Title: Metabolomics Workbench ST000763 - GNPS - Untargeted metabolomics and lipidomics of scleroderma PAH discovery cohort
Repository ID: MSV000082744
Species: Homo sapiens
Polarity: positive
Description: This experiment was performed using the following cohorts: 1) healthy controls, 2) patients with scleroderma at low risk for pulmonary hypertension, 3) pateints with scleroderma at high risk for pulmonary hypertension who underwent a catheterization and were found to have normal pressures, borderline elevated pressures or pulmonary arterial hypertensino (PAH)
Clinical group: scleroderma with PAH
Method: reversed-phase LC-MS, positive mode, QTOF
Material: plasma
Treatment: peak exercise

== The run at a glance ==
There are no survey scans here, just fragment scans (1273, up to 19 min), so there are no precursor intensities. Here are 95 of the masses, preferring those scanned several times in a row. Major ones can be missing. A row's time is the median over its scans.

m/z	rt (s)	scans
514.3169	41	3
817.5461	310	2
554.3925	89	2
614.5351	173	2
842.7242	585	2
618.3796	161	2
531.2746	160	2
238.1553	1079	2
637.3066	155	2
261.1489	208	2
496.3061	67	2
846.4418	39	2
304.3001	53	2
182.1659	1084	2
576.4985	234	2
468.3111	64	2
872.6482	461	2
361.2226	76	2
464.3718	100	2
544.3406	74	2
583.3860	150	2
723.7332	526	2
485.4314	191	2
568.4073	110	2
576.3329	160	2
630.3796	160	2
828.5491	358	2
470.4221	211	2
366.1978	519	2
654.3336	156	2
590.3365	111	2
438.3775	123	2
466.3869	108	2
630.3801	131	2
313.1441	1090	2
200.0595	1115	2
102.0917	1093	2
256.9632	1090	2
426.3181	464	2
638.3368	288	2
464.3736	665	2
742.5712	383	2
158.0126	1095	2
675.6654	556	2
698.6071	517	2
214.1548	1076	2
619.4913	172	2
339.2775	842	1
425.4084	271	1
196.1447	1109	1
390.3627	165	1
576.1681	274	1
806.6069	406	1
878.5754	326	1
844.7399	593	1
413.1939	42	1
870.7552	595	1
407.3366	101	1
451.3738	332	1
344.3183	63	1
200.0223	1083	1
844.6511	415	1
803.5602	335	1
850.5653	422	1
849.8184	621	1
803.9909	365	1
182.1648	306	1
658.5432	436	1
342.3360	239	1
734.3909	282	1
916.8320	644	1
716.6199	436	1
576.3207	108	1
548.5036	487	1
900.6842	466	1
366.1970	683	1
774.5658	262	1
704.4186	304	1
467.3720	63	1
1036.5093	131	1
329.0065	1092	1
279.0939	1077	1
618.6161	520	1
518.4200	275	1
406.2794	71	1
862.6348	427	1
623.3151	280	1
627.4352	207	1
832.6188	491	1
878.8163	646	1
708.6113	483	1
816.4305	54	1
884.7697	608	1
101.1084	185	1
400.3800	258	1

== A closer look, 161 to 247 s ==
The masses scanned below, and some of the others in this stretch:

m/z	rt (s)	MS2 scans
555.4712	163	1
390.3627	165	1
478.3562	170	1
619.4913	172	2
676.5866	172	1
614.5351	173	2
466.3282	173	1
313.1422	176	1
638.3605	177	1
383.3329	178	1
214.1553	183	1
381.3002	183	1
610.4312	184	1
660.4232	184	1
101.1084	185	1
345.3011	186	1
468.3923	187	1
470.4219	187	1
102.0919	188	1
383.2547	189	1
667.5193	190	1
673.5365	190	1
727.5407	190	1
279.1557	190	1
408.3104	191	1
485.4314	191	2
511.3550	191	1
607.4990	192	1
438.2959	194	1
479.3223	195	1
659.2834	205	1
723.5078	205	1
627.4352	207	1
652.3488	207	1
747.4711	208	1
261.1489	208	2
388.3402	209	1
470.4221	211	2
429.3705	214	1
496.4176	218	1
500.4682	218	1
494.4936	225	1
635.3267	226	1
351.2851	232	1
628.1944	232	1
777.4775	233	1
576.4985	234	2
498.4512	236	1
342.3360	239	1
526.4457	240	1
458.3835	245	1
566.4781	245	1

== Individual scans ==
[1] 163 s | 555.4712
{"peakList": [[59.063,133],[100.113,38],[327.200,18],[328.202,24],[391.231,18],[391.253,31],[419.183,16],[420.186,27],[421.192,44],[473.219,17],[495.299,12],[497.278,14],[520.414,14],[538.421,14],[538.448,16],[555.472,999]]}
Losses from the precursor: NH3 to 538.448. Small ions: 100.113 C6H14N+.

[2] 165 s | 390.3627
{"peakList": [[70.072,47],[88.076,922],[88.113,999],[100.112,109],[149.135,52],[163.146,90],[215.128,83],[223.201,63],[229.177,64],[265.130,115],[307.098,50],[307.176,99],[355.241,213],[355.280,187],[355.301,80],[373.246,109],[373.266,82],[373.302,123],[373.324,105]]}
Small ions: 100.112 C6H14N+, 88.076 C4H10NO+.

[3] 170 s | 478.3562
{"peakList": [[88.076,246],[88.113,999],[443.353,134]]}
Small ions: 88.113 C5H14N+, 88.076 C4H10NO+.

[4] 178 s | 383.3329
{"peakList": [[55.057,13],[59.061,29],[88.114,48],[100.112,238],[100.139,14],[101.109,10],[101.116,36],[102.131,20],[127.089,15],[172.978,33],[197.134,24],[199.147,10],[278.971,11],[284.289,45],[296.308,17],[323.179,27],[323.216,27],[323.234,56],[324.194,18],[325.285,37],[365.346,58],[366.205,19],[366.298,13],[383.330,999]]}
Small ions: 100.112 C6H14N+, 59.061 C2H7N2+.

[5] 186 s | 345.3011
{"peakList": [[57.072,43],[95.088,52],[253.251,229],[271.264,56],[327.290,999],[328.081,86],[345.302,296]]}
Fragment formulas: 327.290 C20H39O3+, 271.264 C17H35O2+, 253.251 C17H33O+. Tentatively the lipid MG 17:0 (C20H40O4, [M+H]+).

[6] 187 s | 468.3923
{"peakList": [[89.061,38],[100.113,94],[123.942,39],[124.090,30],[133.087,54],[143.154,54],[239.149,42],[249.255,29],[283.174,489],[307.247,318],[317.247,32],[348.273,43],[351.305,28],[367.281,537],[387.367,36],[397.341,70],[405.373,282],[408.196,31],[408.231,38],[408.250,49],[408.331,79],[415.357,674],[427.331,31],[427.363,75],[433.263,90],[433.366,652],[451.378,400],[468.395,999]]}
Small ions: 143.154 C8H19N2+, 133.087 C6H13O3+, 100.113 C6H14N+, 89.061 C4H9O2+.

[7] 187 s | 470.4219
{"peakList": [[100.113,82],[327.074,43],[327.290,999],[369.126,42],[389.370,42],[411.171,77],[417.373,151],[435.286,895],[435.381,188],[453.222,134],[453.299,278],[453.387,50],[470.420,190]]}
Fragment formulas: 417.373 C28H49O2+, 327.290 C20H39O3+, 100.113 C6H14N+. Ion formula probably C28H56NO4+.

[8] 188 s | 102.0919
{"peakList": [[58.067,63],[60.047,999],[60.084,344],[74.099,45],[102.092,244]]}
Ion formula probably C5H12NO+.

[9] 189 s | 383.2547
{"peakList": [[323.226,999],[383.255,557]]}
Comes out with scan 5, and the two masses fit one molecule, C20H40O4, as [M+H]+ there and [M+K]+ here. The ion is then C20H40KO4+.

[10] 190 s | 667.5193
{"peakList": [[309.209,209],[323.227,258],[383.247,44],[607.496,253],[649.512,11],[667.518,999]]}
Tentative formulas, best first: C45H67N2O2+ 0.27. Losses from the precursor: C2H4O2 to 607.496.

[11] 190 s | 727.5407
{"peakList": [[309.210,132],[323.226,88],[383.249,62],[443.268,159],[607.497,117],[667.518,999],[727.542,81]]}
Tentative formulas, best first: C40H76N2O7P+ 0.10. Losses from the precursor: C2H4O2 to 667.518.

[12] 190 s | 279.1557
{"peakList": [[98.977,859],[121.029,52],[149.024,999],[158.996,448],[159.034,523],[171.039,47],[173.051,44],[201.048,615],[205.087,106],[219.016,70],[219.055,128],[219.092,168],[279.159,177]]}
Reads as calcium adduct ion (CaC10H27N2O4+).

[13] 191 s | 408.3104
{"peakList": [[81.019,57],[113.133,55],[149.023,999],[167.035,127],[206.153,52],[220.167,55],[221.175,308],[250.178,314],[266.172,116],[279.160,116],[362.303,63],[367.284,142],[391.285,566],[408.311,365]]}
Assigned ions: 391.285 C24H39O4+, 367.284 C22H39O4+, 279.160 C16H23O4+, 221.175 C11H25O4+, 167.035 C8H7O4+, 149.023 C8H5O3+. Ion C24H42NO4+, likely [M+NH4]+ of C24H38O4; structure open. Class: Benzene and substituted derivatives.

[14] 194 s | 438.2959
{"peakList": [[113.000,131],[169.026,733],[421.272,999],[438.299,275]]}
Tentative formulas, best first: C21H45NO6P+ 0.55. If C21H45NO6P+: assigned ions: 421.272 C21H42O6P+, 169.026 C4H10O5P+, 113.000 CH6O4P+.

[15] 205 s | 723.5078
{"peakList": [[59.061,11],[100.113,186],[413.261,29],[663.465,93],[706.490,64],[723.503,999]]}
Small ions: 100.113 C6H14N+, 59.061 C2H7N2+.

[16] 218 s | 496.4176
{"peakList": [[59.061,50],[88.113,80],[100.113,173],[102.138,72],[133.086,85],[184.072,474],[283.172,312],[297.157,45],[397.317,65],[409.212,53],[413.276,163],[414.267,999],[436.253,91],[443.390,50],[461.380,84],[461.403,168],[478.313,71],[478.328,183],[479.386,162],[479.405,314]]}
Small ions: 88.113 C5H14N+, 59.061 C2H7N2+.

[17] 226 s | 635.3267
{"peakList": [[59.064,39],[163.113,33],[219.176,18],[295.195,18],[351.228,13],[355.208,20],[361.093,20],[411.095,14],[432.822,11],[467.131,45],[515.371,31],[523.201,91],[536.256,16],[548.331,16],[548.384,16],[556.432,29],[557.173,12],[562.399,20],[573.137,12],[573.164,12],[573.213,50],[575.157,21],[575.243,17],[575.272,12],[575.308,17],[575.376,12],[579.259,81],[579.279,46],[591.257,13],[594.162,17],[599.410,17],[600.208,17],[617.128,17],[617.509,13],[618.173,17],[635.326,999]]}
Losses from the precursor: C2H4O2 to 575.308. Small ions: 163.113 C11H15O+.

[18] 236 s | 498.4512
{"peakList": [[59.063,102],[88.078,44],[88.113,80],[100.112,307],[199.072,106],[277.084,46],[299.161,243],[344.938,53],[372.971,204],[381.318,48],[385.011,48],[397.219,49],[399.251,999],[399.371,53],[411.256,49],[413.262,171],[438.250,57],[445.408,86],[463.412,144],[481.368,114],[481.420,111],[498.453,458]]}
Small ions: 100.112 C6H14N+, 88.113 C5H14N+.

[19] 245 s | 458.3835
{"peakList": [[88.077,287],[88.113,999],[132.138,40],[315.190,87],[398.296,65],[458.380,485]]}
Tentative formulas, best first: C26H52NO5+ 0.76. Small ions: 88.113 C5H14N+, 88.077 C4H10NO+.

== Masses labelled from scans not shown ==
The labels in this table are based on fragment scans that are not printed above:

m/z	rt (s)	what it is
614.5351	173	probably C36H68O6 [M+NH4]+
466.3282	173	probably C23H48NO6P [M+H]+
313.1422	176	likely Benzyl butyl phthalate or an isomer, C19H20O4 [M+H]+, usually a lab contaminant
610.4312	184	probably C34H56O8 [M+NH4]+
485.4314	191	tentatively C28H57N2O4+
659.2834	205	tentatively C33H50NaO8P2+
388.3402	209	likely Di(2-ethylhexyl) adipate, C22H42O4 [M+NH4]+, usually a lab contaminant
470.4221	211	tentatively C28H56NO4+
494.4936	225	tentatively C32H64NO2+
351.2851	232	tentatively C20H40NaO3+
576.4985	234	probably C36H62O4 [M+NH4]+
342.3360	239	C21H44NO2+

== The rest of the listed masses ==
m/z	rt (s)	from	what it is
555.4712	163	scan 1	unknown
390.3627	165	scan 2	unknown
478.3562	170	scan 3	unknown
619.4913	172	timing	probably [M+Na]+ of the molecule that gives 614.5351 (C36H68O6)
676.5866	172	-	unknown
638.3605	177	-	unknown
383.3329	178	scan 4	unknown
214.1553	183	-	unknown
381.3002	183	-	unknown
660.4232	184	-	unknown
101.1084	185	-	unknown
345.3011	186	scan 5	tentatively MG 17:0, C20H40O4 [M+H]+
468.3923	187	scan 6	unknown
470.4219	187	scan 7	tentatively C28H56NO4+
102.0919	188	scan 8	tentatively C5H12NO+
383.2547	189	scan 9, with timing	probably [M+K]+ of the molecule that gives 345.3011 (tentatively MG 17:0)
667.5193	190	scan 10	unknown
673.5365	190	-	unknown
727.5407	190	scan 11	unknown
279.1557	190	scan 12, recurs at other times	probably a calcium adduct ion (perhaps background, or a peak's tail)
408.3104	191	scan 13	probably C24H38O4 [M+NH4]+
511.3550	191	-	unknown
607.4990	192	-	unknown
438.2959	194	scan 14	unknown
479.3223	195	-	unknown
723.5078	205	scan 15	unknown
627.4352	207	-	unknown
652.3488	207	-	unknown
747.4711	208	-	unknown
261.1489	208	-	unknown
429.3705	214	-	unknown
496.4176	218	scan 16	unknown
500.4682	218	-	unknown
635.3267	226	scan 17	unknown
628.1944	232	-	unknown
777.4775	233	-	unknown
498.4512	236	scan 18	unknown
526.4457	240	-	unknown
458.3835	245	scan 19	unknown
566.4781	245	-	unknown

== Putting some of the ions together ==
- At 173 s, 2 masses probably come from one molecule, C36H68O6: 614.5351 [M+NH4]+ and 619.4913 [M+Na]+.
- At 186 s, 2 masses probably come from one molecule, tentatively MG 17:0 (C20H40O4): 345.3011 [M+H]+ and 383.2547 [M+K]+.